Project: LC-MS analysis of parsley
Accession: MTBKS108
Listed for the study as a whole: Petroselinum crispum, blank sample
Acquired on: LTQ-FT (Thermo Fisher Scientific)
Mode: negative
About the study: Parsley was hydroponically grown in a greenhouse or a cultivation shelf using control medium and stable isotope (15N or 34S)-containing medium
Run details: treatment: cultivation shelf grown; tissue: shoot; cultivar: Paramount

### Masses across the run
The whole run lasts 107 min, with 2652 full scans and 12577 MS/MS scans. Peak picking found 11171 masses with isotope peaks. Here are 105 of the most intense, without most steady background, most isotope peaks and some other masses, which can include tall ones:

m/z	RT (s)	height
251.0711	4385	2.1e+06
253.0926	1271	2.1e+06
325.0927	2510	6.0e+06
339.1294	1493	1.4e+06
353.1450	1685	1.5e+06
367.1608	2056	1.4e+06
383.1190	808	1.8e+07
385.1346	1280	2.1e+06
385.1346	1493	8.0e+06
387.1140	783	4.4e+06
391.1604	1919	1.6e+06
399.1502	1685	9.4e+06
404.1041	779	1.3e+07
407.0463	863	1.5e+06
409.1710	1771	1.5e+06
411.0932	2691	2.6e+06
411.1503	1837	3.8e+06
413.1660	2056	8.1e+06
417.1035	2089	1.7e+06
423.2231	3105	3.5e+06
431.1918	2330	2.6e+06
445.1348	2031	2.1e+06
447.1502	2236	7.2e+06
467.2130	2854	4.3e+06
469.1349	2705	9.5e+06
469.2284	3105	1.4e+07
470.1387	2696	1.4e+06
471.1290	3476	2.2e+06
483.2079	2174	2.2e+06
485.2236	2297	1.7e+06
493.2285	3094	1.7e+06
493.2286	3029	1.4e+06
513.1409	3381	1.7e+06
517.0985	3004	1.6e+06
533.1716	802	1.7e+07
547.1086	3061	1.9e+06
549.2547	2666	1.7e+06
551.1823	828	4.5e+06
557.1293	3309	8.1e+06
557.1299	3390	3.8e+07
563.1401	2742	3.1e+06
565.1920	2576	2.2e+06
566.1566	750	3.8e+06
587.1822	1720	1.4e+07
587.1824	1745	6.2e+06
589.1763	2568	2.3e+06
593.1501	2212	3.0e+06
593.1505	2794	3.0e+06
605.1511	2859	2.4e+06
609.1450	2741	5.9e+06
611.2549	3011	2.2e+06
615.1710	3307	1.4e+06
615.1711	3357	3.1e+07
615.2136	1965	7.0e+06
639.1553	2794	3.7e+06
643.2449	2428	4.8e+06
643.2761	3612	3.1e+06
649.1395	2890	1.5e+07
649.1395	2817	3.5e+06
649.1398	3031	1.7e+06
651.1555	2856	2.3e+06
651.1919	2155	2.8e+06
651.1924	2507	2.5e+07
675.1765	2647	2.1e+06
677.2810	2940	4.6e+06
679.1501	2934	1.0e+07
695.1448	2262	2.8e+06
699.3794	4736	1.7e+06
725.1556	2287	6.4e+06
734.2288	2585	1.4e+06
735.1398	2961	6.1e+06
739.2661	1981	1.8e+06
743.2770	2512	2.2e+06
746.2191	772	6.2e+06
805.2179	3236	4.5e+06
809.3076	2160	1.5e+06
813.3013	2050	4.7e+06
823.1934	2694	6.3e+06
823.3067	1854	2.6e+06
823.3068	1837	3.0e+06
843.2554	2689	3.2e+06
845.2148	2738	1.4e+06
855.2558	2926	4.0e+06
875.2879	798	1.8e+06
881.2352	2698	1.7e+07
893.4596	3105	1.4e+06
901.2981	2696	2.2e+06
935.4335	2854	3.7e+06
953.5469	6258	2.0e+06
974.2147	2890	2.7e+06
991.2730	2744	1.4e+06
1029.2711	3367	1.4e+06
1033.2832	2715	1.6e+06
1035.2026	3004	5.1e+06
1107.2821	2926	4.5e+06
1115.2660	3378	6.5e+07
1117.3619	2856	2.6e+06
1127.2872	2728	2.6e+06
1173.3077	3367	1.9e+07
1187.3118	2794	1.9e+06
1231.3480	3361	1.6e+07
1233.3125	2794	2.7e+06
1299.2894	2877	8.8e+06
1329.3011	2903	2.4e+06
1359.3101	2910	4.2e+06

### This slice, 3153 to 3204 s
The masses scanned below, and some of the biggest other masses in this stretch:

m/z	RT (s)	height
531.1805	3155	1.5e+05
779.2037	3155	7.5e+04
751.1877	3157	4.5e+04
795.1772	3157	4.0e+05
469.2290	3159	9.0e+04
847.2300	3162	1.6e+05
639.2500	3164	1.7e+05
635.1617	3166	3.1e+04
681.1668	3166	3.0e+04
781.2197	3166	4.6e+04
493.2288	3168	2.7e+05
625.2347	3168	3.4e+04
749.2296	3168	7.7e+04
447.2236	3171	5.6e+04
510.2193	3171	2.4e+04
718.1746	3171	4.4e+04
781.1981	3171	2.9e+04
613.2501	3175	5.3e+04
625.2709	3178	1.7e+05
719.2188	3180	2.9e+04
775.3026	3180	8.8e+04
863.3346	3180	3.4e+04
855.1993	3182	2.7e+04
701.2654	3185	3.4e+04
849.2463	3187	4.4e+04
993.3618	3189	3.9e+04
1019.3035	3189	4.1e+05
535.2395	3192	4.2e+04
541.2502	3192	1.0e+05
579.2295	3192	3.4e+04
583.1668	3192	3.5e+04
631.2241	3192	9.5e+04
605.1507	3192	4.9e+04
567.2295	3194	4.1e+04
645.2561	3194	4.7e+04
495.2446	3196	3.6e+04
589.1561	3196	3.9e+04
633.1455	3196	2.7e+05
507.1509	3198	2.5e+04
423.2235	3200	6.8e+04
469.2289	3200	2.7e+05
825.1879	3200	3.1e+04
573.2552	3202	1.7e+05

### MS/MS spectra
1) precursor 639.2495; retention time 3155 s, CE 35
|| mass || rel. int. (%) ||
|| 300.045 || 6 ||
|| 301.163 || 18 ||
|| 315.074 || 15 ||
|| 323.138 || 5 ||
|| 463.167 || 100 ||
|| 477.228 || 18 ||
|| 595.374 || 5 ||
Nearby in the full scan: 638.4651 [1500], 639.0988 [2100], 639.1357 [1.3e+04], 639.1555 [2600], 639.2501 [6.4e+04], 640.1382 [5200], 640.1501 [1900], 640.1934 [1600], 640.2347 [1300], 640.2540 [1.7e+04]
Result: Tentative formulas, best first: C21H44N4O16P- 0.39. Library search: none.

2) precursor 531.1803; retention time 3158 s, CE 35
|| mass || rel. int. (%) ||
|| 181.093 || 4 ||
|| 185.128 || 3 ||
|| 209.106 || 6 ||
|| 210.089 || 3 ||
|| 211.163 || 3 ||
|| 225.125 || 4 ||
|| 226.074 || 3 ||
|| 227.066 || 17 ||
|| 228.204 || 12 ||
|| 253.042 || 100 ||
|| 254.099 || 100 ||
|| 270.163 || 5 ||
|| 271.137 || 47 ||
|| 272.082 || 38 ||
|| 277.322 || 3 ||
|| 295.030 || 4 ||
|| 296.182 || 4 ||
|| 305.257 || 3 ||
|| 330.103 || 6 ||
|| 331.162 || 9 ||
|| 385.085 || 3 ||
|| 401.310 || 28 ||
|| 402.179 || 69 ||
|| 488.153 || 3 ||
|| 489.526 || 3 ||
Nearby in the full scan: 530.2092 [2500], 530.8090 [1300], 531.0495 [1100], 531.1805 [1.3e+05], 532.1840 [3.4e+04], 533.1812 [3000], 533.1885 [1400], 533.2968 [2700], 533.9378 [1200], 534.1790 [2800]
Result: Formula: undetermined. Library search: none.

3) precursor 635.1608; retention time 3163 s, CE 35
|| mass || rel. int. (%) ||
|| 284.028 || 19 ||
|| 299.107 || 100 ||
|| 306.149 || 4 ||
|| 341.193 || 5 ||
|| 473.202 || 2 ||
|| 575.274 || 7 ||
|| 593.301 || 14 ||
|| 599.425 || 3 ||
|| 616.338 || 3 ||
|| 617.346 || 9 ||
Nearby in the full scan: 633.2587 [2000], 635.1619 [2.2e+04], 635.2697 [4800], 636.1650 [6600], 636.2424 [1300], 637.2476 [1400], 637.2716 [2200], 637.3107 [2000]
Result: Ion formula probably C29H31O16-. (p = 0.68).
Peaks:
  m/z 299.107 C21H15O2-
Ranked candidates for C29H32O16 [M-H]-:
  0.08 Multiflorin A, CC(=O)OCC1OC(OC2C(C)OC(Oc3c(-c4ccc(O)cc4)oc4cc(O)cc(O)c4c3=O)C(O)C2O)C(O)C(O)C1O
  0.03 CC(=O)OCC1OC(OC2C(O)C(C)OC(Oc3c(-c4ccc(O)cc4)oc4cc(O)cc(O)c4c3=O)C2O)C(O)C(O)C1O
  0.89 none of these

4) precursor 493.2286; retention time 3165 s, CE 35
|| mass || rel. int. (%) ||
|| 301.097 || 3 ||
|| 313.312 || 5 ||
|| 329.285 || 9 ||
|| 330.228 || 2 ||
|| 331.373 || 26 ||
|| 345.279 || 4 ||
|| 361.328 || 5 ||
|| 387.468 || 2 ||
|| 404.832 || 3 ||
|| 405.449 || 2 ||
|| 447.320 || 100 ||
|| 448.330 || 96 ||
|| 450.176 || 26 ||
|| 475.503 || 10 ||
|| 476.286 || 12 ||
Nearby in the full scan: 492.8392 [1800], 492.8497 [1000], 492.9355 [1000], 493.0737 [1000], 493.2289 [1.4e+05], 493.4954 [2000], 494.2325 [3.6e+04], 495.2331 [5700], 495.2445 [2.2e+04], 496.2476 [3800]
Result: Ion formula probably C22H37O12-. A better scan would help confirm this. Some main peaks are unassigned, so the spectrum may be mixed.

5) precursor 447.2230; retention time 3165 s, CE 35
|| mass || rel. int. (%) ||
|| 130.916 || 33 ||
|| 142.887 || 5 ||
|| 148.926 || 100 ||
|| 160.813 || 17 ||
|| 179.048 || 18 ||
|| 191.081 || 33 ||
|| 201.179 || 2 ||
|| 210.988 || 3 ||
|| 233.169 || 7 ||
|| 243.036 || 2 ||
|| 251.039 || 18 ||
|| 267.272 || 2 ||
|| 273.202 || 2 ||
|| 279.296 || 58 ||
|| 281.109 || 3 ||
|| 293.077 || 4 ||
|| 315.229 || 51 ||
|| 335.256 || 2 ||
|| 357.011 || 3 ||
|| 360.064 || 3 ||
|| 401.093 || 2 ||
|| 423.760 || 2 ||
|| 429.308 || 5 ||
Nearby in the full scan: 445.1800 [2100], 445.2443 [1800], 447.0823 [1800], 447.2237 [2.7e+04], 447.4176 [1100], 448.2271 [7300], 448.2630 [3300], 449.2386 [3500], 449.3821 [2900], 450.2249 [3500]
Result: Appears at about the same time as scan 4, and together they fit one molecule, C21H36O10, as [M+HCOO]- there and [M-H]- here. That would make the ion C21H35O10-.

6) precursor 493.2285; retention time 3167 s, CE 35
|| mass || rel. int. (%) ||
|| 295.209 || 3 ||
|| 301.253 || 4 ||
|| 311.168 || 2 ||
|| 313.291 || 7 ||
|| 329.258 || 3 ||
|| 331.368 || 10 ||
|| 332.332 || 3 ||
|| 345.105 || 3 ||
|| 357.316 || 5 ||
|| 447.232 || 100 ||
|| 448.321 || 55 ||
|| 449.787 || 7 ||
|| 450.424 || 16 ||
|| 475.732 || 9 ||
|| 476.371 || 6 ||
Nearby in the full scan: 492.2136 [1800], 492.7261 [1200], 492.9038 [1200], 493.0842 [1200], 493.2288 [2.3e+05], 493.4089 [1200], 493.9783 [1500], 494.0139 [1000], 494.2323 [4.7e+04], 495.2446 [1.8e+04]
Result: Ion formula probably C22H37O12-. Some main peaks are unassigned, so the spectrum may be mixed.

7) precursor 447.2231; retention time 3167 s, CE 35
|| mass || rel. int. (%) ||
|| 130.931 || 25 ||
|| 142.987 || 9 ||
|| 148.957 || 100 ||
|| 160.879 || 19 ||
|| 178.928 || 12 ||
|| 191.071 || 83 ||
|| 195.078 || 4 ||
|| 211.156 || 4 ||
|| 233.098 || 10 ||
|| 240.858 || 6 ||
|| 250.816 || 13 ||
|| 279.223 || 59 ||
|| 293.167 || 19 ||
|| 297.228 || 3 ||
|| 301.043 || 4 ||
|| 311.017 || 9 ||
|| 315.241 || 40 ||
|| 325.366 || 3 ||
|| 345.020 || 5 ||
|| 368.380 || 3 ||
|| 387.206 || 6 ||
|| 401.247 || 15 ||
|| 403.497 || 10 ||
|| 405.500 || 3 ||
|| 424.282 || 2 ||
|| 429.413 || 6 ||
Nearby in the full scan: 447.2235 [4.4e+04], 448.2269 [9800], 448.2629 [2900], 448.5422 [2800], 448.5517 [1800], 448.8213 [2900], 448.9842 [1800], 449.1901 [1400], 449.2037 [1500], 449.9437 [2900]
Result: Elutes with scan 4, and the two masses fit one molecule, C21H36O10, as [M+HCOO]- there and [M-H]- here. So this ion is probably C21H35O10-.

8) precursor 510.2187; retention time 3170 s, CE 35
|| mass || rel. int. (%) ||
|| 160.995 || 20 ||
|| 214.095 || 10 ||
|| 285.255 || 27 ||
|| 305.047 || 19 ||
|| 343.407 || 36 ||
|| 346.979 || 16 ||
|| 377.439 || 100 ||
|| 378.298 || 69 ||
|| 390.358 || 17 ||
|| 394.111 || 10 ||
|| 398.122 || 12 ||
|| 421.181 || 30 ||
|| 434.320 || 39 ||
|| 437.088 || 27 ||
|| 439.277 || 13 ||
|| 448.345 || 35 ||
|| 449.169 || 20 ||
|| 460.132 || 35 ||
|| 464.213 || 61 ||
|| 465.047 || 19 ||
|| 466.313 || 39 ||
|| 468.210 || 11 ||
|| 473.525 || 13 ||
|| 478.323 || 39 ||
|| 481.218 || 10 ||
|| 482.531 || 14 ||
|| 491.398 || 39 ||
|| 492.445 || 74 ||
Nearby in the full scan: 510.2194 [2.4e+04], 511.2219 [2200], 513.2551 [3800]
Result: Elutes with scan 4, and the two masses fit one molecule, C21H36O10, as [M+HCOO]- there and [M+NO3]- here. Without that clue: Losses from the precursor: C2H2O to 468.210, CH2O2 to 464.213. Formula: undetermined. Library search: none.

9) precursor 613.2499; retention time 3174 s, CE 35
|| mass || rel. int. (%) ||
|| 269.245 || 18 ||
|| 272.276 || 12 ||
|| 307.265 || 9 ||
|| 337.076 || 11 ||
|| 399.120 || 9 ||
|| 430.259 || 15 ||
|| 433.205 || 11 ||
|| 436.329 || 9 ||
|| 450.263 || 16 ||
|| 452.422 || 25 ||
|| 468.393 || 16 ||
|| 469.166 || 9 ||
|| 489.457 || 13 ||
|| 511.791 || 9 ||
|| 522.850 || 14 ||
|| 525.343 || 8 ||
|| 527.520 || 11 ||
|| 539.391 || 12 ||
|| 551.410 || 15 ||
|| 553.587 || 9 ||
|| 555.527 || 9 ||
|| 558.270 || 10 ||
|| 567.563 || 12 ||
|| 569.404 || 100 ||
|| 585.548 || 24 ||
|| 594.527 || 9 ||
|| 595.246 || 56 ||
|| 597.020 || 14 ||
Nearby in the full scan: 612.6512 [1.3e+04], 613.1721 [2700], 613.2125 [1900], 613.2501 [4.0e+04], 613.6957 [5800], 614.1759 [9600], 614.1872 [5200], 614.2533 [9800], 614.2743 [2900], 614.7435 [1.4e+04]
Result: Ion formula probably C29H41O14-. Some main peaks are unassigned, so the spectrum may be mixed.

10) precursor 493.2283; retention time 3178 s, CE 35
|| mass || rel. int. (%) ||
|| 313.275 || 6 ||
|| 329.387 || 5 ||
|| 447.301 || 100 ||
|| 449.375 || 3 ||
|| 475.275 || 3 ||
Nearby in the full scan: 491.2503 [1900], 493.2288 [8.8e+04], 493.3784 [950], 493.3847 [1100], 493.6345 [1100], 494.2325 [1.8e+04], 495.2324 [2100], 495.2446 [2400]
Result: Ion formula probably C22H37O12-. A better scan would help confirm this. Some main peaks are unassigned, so the spectrum may be mixed.

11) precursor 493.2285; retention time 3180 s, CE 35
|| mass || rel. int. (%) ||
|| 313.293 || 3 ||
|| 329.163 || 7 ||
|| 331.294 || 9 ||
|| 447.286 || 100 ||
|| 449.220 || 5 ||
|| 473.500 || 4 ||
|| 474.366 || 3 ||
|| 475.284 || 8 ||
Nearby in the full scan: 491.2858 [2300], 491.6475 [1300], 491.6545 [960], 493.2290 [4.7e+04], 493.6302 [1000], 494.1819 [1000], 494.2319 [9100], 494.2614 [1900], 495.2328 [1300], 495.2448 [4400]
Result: Ion formula probably C22H37O12-. A better scan would help confirm this. Some main peaks are unassigned, so the spectrum may be mixed.

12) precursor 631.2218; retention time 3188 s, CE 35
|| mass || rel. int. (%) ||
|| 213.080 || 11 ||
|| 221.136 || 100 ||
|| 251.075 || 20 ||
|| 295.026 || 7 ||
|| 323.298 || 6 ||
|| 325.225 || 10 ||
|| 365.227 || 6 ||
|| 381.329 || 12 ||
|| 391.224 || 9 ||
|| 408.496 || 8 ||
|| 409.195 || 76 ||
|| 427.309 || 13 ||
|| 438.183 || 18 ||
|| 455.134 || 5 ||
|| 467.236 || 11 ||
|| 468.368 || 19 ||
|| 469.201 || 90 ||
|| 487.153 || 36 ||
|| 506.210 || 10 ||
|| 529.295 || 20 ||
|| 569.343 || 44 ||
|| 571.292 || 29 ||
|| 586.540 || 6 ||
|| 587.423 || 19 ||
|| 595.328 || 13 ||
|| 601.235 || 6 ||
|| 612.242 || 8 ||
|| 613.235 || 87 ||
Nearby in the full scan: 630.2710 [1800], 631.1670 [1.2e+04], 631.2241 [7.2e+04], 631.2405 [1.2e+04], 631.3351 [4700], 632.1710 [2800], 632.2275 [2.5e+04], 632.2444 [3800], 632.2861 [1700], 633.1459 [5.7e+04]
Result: Ion formula probably C28H39O16-. A better scan would help confirm this. Some main peaks are unassigned, so the spectrum may be mixed.

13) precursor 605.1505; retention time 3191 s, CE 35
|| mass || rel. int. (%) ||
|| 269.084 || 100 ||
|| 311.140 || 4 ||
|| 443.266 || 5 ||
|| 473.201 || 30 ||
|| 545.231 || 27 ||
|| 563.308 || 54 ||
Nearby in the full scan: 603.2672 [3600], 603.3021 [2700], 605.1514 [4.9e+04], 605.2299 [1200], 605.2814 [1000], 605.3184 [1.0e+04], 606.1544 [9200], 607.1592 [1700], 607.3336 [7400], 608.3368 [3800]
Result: Ion formula probably C28H29O15-. A better scan would help confirm this. Some main peaks are unassigned, so the spectrum may be mixed.

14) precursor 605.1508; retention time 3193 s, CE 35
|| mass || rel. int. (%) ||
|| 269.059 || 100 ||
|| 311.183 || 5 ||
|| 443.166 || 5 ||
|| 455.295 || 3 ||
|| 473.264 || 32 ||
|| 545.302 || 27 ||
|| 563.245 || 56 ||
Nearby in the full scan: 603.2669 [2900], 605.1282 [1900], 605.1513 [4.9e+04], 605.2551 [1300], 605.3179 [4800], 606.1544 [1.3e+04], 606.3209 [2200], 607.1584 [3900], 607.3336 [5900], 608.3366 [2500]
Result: Ion formula probably C28H29O15-. A better scan would help confirm this. Some main peaks are unassigned, so the spectrum may be mixed.

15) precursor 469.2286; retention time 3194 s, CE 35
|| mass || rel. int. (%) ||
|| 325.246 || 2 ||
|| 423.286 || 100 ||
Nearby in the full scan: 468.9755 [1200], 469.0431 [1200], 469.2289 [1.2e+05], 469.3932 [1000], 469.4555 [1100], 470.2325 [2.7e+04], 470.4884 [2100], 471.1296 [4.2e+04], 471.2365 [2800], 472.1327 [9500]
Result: Ion formula probably C20H37O12-. This ion alone may not settle the call. Some main peaks are unassigned, so the spectrum may be mixed.

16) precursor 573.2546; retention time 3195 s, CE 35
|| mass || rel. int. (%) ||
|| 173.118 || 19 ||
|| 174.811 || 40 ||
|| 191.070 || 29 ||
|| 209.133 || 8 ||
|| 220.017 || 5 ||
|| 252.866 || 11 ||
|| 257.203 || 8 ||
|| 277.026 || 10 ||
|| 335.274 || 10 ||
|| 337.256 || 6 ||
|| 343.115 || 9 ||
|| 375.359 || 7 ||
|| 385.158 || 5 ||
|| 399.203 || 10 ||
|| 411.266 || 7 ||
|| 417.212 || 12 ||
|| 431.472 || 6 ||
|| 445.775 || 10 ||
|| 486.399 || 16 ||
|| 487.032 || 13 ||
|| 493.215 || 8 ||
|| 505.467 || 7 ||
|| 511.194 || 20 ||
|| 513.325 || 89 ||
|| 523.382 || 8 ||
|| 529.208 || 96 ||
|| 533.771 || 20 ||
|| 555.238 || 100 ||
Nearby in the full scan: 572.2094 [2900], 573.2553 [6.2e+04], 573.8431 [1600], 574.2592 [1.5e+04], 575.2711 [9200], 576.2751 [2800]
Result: Ion formula probably C27H41O13-. Some main peaks are unassigned, so the spectrum may be mixed.

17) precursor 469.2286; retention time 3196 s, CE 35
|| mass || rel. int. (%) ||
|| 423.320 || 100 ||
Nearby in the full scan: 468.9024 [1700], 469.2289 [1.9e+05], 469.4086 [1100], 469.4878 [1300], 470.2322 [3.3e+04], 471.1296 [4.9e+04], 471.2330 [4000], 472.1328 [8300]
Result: Ion formula probably C20H37O12-. This ion alone may not settle the call. Some main peaks are unassigned, so the spectrum may be mixed.

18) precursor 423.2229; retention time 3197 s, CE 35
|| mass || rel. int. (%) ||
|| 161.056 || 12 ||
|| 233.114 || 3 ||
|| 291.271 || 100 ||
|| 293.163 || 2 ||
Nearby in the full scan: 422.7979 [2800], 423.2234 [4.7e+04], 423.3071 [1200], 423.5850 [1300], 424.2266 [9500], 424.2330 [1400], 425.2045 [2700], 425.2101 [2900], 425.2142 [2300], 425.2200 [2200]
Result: Ion formula probably C19H35O10-. A better scan would help confirm this. Some main peaks are unassigned, so the spectrum may be mixed.

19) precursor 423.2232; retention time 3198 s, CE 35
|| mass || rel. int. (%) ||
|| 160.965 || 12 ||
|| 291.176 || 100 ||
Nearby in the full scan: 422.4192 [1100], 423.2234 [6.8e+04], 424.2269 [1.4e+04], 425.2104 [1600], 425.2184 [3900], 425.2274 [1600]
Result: Ion formula probably C19H35O10-. Some main peaks are unassigned, so the spectrum may be mixed.

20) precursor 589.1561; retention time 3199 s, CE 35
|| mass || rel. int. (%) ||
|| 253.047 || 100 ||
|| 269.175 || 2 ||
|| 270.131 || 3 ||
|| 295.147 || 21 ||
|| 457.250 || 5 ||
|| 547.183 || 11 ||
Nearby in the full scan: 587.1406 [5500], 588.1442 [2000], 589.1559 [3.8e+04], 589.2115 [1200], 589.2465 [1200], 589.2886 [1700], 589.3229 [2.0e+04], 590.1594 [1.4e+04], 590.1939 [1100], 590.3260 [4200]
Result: Ion formula probably C28H29O14-. This ion alone may not settle the call. Some main peaks are unassigned, so the spectrum may be mixed.

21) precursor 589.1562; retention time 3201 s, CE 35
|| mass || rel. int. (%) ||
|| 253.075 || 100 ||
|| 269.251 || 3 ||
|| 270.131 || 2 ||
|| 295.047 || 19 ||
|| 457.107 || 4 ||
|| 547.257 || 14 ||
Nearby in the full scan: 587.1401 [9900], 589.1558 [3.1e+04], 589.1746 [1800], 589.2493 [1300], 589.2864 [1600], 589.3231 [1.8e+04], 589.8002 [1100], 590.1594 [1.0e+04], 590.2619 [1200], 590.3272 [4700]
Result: Ion formula probably C28H29O14-. Some main peaks are unassigned, so the spectrum may be mixed.

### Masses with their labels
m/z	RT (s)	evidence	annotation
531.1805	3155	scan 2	unassigned
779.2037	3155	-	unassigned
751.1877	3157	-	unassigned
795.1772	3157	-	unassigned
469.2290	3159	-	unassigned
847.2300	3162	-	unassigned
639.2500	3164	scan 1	unassigned
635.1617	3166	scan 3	tentatively C29H31O16-
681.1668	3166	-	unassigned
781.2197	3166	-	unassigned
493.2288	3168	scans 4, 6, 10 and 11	tentatively C22H37O12- (the spectrum may be mixed), which with 447.2236 and 510.2193 fits [M+HCOO]- of C21H36O10
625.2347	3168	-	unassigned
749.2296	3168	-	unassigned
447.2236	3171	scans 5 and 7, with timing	probably [M-H]- of the molecule that gives 493.2288 (tentatively C21H36O10)
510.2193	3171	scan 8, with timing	probably [M+NO3]- of the molecule that gives 493.2288 (tentatively C21H36O10)
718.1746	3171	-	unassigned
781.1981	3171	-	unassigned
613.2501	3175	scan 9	tentatively C29H41O14- (the spectrum may be mixed)
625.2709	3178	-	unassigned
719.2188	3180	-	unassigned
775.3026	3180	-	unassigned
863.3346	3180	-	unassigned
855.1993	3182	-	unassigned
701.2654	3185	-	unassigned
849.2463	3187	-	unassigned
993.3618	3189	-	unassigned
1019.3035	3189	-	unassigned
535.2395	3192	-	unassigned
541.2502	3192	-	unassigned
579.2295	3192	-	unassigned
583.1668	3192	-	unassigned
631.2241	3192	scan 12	tentatively C28H39O16- (the spectrum may be mixed)
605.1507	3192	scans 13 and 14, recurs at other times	tentatively C28H29O15- (the spectrum may be mixed) (perhaps background, or a peak's tail)
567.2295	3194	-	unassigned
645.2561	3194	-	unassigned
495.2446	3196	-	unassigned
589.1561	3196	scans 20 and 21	tentatively C28H29O14- (the spectrum may be mixed)
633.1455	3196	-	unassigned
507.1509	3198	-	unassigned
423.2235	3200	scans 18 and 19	tentatively C19H35O10- (the spectrum may be mixed)
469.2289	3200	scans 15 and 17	tentatively C20H37O12- (the spectrum may be mixed)
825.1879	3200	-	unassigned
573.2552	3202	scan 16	tentatively C27H41O13- (the spectrum may be mixed)

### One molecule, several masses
- At 3168 s, 3 masses probably come from one molecule, C21H36O10: 493.2288 [M+HCOO]-, 447.2236 [M-H]- and 510.2193 [M+NO3]-.